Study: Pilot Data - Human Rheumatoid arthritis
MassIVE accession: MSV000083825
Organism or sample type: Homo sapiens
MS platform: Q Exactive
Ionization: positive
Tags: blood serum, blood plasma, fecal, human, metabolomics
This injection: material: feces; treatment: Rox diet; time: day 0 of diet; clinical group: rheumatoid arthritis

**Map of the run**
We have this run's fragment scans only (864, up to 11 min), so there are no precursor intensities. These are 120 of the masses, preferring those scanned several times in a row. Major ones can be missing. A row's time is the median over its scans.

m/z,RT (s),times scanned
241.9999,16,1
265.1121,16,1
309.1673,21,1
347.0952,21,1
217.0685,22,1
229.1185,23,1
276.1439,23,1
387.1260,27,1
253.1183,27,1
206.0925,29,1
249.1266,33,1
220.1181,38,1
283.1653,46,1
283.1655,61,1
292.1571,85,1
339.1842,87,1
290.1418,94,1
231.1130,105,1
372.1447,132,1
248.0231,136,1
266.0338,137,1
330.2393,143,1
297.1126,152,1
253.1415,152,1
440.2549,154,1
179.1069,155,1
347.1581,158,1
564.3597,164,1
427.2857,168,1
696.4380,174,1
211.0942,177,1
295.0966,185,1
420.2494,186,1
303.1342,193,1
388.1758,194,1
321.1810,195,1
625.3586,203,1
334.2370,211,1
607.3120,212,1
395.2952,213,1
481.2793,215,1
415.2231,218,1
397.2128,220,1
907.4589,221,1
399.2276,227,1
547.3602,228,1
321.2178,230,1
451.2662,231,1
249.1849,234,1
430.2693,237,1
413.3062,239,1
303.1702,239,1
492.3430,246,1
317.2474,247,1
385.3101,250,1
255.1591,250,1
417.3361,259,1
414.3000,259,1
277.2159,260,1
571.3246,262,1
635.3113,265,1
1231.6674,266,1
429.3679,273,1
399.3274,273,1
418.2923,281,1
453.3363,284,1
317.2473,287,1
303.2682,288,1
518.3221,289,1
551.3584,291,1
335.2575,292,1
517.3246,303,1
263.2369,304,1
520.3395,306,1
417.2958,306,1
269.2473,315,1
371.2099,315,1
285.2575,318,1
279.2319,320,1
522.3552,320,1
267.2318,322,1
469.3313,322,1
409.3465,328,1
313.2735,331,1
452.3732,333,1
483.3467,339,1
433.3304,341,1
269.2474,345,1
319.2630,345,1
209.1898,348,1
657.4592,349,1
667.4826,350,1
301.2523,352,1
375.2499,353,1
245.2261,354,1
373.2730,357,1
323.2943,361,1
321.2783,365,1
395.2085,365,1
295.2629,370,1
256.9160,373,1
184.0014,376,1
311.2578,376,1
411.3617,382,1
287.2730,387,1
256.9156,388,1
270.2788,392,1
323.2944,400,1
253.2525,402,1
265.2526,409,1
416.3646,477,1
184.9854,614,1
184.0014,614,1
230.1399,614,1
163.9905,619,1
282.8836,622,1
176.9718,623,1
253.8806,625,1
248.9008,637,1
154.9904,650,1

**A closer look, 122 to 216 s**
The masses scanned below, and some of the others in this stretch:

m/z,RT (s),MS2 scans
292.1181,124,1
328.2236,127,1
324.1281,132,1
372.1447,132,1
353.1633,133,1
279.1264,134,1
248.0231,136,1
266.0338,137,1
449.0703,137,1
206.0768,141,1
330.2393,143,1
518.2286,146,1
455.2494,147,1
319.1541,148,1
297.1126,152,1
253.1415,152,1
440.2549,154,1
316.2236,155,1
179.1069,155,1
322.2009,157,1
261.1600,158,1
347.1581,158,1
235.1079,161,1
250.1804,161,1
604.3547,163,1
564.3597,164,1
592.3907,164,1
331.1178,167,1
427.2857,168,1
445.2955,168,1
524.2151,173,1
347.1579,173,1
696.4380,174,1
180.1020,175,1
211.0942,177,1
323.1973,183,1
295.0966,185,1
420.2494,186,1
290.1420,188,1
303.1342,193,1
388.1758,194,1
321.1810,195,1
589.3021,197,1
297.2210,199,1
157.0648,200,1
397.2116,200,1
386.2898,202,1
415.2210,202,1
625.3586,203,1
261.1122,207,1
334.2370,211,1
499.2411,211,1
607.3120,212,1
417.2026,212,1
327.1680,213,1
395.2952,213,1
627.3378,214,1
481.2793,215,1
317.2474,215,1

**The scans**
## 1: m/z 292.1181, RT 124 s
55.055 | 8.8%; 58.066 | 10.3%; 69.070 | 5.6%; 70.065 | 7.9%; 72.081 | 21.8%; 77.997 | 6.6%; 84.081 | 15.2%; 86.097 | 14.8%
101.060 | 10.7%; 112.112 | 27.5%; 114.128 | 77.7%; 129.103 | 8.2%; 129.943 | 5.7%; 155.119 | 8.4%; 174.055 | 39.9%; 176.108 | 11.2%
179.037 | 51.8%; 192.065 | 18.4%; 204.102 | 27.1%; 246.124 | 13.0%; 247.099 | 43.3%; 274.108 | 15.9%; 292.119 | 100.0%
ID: Neutral losses: H2O to 274.108. Small ions: 155.119 C8H15N2O+, 129.103 C6H13N2O+, 112.112 C7H14N+, 101.060 C5H9O2+, 86.097 C5H12N+, 84.081 C5H10N+, 72.081 C4H10N+, 70.065 C4H8N+, 69.070 C5H9+, 58.066 C3H8N+, 55.055 C4H7+. Formula: undetermined. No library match.

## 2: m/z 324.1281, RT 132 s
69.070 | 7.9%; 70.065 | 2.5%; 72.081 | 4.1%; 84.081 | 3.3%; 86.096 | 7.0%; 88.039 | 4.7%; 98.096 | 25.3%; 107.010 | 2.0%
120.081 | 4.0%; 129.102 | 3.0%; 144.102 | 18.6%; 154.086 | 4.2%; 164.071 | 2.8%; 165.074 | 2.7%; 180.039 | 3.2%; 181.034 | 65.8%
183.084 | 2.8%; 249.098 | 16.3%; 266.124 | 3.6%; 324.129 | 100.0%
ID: Small ions: 154.086 C8H12NO2+, 144.102 C7H14NO2+, 120.081 C8H10N+, 98.096 C6H12N+, 88.039 C3H6NO2+, 86.096 C5H12N+, 84.081 C5H10N+, 72.081 C4H10N+, 69.070 C5H9+. Formula: undetermined. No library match.

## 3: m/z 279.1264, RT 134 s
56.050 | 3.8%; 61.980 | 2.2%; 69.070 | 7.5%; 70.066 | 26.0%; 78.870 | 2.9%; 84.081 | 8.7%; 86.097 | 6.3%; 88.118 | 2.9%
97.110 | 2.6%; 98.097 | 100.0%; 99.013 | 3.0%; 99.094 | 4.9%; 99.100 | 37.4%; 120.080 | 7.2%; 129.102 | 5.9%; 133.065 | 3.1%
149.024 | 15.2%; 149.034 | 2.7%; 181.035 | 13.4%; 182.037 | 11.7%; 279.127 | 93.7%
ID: Small ions: 120.080 C8H10N+, 98.097 C6H12N+, 86.097 C5H12N+, 84.081 C5H10N+, 70.066 C4H8N+, 69.070 C5H9+. Formula: undetermined. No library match.

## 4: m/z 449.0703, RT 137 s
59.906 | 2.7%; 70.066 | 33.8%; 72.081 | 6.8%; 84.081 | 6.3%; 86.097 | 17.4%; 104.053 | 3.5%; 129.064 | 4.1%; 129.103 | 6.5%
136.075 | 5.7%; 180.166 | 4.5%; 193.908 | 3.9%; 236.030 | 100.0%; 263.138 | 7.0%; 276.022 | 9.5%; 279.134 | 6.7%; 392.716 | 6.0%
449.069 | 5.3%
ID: Small ions: 129.103 C6H13N2O+, 86.097 C5H12N+, 84.081 C5H10N+, 72.081 C4H10N+, 70.066 C4H8N+. Formula: undetermined. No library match.

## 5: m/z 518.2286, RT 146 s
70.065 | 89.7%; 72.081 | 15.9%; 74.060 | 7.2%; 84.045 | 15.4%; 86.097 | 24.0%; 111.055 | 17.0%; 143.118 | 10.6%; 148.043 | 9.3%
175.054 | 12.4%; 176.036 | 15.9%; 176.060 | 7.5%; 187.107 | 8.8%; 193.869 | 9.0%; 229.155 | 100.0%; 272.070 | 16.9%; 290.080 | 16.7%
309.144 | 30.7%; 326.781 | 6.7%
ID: Ion C21H36N5O8S+, likely [M+H]+ of C21H35N5O8S; structure open.
Peak formulas, by exact mass: 309.144 C15H21N2O5+; 290.080 C10H16N3O5S+; 229.155 C11H21N2O3+; 187.107 C8H15N2O3+; 148.043 C5H10NO2S+; 143.118 C7H15N2O+; 111.055 C5H7N2O+; 86.097 C5H12N+; 84.045 C4H6NO+; 74.060 C3H8NO+; 72.081 C4H10N+; 70.065 C4H8N+

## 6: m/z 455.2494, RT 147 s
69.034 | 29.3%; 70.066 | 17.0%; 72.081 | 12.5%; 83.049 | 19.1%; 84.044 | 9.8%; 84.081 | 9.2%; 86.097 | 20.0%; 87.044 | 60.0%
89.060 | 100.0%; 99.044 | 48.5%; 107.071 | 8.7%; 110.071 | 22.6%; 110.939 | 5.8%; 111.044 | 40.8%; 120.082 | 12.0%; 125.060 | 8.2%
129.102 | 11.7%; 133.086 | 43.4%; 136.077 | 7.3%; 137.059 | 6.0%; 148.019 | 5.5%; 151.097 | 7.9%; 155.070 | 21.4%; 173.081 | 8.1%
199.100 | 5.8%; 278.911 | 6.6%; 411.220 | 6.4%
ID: Small ions: 155.070 C8H11O3+, 151.097 C6H15O4+, 133.086 C6H13O3+, 129.102 C6H13N2O+, 125.060 C7H9O2+, 111.044 C6H7O2+, 110.071 C5H8N3+, 107.071 C4H11O3+, 99.044 C5H7O2+, 89.060 C4H9O2+, 87.044 C4H7O2+, 86.097 C5H12N+, 84.081 C5H10N+, 84.044 C4H6NO+, 83.049 C5H7O+, 72.081 C4H10N+, 70.066 C4H8N+, 69.034 C4H5O+. Ranked ion formulas (unconfirmed): C21H35N4O7+ 0.38. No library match.

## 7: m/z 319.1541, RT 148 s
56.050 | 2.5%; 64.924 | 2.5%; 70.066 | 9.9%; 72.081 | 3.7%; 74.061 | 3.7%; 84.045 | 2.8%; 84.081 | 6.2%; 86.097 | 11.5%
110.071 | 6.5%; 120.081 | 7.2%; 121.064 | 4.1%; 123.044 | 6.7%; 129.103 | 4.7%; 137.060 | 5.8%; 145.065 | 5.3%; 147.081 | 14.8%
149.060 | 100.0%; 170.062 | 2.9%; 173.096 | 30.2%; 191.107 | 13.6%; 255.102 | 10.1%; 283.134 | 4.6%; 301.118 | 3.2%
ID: Neutral losses: C6H10O4 to 173.096. Small ions: 123.044 C7H7O2+, 120.081 C8H10N+, 110.071 C5H8N3+, 86.097 C5H12N+, 84.081 C5H10N+, 70.066 C4H8N+. Formula: undetermined. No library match.

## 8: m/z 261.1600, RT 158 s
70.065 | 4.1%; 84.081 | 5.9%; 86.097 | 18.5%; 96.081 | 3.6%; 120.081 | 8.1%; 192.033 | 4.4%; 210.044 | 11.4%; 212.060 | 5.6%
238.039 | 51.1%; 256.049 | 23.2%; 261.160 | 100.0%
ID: Tentative composition C15H21N2O2+. Another ion of the same compound would help confirm this.

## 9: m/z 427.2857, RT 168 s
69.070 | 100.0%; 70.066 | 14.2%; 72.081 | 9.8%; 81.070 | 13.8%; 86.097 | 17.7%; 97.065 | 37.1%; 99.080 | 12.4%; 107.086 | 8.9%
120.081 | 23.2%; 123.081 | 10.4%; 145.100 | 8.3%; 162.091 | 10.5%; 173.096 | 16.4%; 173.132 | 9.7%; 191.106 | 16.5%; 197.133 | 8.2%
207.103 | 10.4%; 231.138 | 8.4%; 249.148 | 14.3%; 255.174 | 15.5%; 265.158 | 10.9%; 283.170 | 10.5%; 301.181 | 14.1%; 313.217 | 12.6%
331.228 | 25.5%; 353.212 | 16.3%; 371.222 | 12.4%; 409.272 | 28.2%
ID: Small ions: 123.081 C8H11O+, 120.081 C8H10N+, 107.086 C8H11+, 99.080 C6H11O+, 97.065 C6H9O+, 86.097 C5H12N+, 81.070 C6H9+, 72.081 C4H10N+, 70.066 C4H8N+, 69.070 C5H9+. Formula: undetermined. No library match.

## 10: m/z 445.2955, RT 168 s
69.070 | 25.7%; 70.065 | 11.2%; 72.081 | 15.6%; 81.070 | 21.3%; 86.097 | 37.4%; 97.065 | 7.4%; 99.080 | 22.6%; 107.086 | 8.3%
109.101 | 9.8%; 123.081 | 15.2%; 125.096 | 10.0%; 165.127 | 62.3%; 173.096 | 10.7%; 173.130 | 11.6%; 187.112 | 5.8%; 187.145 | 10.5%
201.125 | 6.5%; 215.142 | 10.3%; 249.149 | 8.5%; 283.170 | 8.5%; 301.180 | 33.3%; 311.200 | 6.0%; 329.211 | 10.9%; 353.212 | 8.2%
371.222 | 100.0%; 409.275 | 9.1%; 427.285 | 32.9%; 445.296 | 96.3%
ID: Neutral losses: H2O to 427.285. Small ions: 165.127 C11H17O+, 125.096 C8H13O+, 123.081 C8H11O+, 109.101 C8H13+, 107.086 C8H11+, 99.080 C6H11O+, 97.065 C6H9O+, 86.097 C5H12N+, 81.070 C6H9+, 72.081 C4H10N+, 70.065 C4H8N+, 69.070 C5H9+. Formula: undetermined. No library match.

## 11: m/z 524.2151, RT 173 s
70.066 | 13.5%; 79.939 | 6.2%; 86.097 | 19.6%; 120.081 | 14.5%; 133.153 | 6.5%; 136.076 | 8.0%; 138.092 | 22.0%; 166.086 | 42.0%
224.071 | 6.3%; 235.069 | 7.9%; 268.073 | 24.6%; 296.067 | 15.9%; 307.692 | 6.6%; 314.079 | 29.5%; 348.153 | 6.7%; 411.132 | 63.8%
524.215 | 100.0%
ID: Ion C21H35N5NaO7S+, likely [M+Na]+ of C21H35N5O7S; structure open. Likely class: Polypeptides. Another ion of the same compound would help confirm this.
Peak formulas, by exact mass: 524.215 C21H35N5NaO7S+ (precursor); 348.153 C15H23N3NaO5+; 235.069 C9H12N2NaO4+; 166.086 C9H12NO2+; 138.092 C8H12NO+; 136.076 C8H10NO+; 120.081 C8H10N+; 86.097 C5H12N+; 70.066 C4H8N+

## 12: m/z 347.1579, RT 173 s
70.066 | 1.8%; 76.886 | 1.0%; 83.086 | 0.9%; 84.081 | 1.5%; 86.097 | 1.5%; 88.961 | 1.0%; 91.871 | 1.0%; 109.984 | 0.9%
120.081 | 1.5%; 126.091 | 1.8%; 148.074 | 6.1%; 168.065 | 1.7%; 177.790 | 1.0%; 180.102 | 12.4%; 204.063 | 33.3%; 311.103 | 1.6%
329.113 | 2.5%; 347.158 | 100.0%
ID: Tentative composition C16H24N2NaO5+. Another ion of the same compound would help confirm this.
Peak formulas, by exact mass: 347.158 C16H24N2NaO5+ (precursor); 204.063 C9H11NNaO3+; 180.102 C10H14NO2+; 168.065 C8H10NO3+; 148.074 C7H11NNaO+; 126.091 C7H12NO+; 120.081 C8H10N+; 86.097 C5H12N+; 84.081 C5H10N+; 70.066 C4H8N+

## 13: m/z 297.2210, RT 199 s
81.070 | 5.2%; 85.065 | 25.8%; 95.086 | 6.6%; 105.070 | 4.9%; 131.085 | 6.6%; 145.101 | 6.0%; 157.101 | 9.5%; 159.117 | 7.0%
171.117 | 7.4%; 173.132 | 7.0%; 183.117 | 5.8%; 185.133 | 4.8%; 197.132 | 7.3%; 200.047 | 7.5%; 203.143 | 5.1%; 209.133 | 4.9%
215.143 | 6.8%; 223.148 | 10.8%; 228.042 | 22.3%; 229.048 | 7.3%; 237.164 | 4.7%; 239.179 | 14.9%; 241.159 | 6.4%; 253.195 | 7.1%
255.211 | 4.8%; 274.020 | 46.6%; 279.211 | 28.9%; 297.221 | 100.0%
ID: Tentative composition C21H29O+.
Peak formulas, by exact mass: 297.221 C21H29O+ (precursor); 279.211 C21H27+ (loss of H2O); 255.211 C19H27+ (loss of C2H2O); 253.195 C19H25+ (loss of C2H4O); 241.159 C17H21O+ (loss of C4H8); 239.179 C18H23+ (loss of C3H6O); 237.164 C18H21+ (loss of C3H8O); 223.148 C17H19+ (loss of C4H10O); 215.143 C15H19O+ (loss of C6H10); 209.133 C16H17+ (loss of C5H12O); 203.143 C14H19O+ (loss of C7H10); 197.132 C15H17+; 185.133 C14H17+; 183.117 C14H15+; 173.132 C13H17+; 171.117 C13H15+; 159.117 C12H15+; 157.101 C12H13+; 145.101 C11H13+; 131.085 C10H11+; 105.070 C8H9+; 95.086 C7H11+; 85.065 C5H9O+; 81.070 C6H9+

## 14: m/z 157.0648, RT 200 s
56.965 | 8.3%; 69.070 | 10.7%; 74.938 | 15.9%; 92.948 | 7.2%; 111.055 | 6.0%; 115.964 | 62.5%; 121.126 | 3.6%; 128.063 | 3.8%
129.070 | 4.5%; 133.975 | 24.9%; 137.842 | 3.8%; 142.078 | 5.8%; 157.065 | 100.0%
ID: Ion formula C11H9O+; adduct and structure open. May be an in-source fragment.

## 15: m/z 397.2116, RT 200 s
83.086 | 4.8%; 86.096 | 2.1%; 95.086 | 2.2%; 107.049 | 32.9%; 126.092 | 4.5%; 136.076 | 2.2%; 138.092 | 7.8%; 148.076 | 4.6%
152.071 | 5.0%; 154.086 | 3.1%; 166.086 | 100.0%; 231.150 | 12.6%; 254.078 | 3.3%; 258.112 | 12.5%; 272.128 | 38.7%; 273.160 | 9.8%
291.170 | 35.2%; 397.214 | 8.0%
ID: Tentative composition C23H29N2O4+.
Peak formulas, by exact mass: 397.214 C23H29N2O4+ (precursor); 291.170 C16H23N2O3+; 273.160 C16H21N2O2+; 272.128 C16H18NO3+; 258.112 C15H16NO3+; 231.150 C14H19N2O+; 166.086 C9H12NO2+; 152.071 C8H10NO2+; 148.076 C9H10NO+; 138.092 C8H12NO+; 126.092 C7H12NO+; 107.049 C7H7O+; 83.086 C6H11+

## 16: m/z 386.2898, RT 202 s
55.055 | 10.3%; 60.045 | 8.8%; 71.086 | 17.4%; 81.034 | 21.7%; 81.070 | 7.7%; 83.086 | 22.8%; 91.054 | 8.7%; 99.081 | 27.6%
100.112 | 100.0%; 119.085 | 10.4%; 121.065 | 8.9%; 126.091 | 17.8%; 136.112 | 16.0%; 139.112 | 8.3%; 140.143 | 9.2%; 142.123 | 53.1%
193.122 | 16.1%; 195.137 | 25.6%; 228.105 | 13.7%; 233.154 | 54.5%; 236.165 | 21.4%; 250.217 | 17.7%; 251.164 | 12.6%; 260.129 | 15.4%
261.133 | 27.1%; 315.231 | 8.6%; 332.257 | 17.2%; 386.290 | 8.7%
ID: Tentative composition C21H40NO5+.
Peak formulas, by exact mass: 386.290 C21H40NO5+ (precursor); 315.231 C21H31O2+; 250.217 C16H28NO+; 195.137 C12H19O2+; 193.122 C12H17O2+; 142.123 C8H16NO+; 140.143 C9H18N+; 139.112 C9H15O+; 136.112 C9H14N+; 126.091 C7H12NO+; 121.065 C8H9O+; 119.085 C9H11+; 100.112 C6H14N+; 99.081 C6H11O+; 91.054 C7H7+; 83.086 C6H11+; 81.070 C6H9+; 81.034 C5H5O+; 71.086 C5H11+; 60.045 C2H6NO+; 55.055 C4H7+

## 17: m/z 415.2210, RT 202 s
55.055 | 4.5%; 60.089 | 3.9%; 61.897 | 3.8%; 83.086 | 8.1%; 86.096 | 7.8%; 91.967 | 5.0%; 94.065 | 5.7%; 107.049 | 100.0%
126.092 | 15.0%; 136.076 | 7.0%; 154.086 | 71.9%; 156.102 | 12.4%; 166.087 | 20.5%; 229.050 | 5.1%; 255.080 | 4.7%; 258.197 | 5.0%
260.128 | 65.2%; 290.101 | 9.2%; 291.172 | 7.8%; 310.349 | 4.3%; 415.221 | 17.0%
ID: Ion C23H31N2O5+, likely [M+H]+ of C23H30N2O5; structure open.
Peak formulas, by exact mass: 415.221 C23H31N2O5+ (precursor); 290.101 C15H16NO5+; 260.128 C15H18NO3+; 229.050 C13H9O4+; 166.087 C9H12NO2+; 156.102 C8H14NO2+; 154.086 C8H12NO2+; 136.076 C8H10NO+; 126.092 C7H12NO+; 107.049 C7H7O+; 94.065 C6H8N+; 86.096 C5H12N+; 83.086 C6H11+; 55.055 C4H7+

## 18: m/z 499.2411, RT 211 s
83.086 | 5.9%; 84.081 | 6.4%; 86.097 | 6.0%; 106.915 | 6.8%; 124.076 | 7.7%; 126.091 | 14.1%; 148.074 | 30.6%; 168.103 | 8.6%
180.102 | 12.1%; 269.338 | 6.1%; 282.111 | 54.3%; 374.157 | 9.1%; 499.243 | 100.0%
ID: Small ions: 126.091 C7H12NO+, 124.076 C7H10NO+, 86.097 C5H12N+, 84.081 C5H10N+, 83.086 C6H11+. Formula: undetermined. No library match.

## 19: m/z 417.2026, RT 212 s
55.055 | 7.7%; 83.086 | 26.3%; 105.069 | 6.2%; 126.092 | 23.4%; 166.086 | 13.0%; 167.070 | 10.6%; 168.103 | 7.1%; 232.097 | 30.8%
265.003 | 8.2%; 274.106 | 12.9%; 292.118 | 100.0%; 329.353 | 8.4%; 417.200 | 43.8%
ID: Small ions: 168.103 C9H14NO2+, 126.092 C7H12NO+, 83.086 C6H11+, 55.055 C4H7+. Ranked ion formulas (unconfirmed): C22H29N2O6+ 0.30. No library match.

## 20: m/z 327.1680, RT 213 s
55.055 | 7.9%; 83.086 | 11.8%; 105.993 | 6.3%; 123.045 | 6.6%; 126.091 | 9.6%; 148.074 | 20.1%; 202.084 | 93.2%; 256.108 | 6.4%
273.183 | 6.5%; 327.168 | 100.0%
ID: Ion C17H24N2NaO3+, likely [M+Na]+ of C17H24N2O3; structure open.
Peak formulas, by exact mass: 327.168 C17H24N2NaO3+ (precursor); 202.084 C10H13NNaO2+; 148.074 C7H11NNaO+; 126.091 C7H12NO+; 123.045 C7H7O2+; 83.086 C6H11+; 55.055 C4H7+

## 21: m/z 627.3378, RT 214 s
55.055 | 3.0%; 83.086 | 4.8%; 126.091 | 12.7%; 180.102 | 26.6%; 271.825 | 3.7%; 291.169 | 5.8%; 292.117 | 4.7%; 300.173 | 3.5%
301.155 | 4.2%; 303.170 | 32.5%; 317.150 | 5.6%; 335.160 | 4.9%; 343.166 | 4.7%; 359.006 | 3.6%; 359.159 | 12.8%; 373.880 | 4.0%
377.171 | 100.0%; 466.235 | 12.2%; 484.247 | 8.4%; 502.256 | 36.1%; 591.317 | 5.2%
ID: Tentative composition C33H47N4O8+.
Peak formulas, by exact mass: 591.317 C33H43N4O6+ (loss of 2 H2O); 484.247 C31H34NO4+; 466.235 C26H32N3O5+; 377.171 C19H25N2O6+; 359.159 C19H23N2O5+; 343.166 C19H23N2O4+; 335.160 C17H23N2O5+; 317.150 C17H21N2O4+; 303.170 C17H23N2O3+; 301.155 C17H21N2O3+; 291.169 C16H23N2O3+; 180.102 C10H14NO2+; 126.091 C7H12NO+; 83.086 C6H11+

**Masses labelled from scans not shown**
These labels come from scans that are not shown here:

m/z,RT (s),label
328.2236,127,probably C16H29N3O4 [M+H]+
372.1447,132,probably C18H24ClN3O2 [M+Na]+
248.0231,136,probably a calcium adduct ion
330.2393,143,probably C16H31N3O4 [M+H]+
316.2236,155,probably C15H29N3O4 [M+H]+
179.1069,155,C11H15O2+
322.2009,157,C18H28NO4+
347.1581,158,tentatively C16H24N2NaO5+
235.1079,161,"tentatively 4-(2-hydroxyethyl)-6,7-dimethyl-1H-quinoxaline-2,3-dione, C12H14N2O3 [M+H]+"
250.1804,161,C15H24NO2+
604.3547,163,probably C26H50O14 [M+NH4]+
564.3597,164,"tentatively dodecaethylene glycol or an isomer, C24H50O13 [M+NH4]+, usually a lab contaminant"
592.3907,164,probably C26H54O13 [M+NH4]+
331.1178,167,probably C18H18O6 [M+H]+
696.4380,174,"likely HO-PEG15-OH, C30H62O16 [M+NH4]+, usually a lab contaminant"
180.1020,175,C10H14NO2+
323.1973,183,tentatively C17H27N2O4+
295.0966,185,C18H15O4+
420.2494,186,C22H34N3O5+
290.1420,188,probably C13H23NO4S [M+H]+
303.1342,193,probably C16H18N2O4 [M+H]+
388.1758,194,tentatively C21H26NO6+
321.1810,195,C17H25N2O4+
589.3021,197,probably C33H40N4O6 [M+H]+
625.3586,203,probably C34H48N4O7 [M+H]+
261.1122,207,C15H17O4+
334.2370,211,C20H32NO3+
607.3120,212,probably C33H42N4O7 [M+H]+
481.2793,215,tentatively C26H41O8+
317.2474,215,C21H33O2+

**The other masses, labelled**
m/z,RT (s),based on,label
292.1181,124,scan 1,unknown
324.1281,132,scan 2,unknown
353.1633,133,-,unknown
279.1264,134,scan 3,unknown
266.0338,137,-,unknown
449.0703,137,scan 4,unknown
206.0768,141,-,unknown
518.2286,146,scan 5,probably C21H35N5O8S [M+H]+
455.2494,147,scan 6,unknown
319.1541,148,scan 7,unknown
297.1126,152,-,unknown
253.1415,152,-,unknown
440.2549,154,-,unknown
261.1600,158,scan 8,tentatively C15H21N2O2+
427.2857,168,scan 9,unknown
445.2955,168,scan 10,unknown
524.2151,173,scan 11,probably C21H35N5O7S [M+Na]+
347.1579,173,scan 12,tentatively C16H24N2NaO5+
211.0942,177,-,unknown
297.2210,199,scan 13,tentatively C21H29O+
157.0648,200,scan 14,probably C11H9O+
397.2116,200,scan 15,tentatively C23H29N2O4+
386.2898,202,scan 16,tentatively C21H40NO5+
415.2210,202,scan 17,probably C23H30N2O5 [M+H]+
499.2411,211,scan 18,unknown
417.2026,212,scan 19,unknown
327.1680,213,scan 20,probably C17H24N2O3 [M+Na]+
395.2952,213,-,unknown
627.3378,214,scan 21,tentatively C33H47N4O8+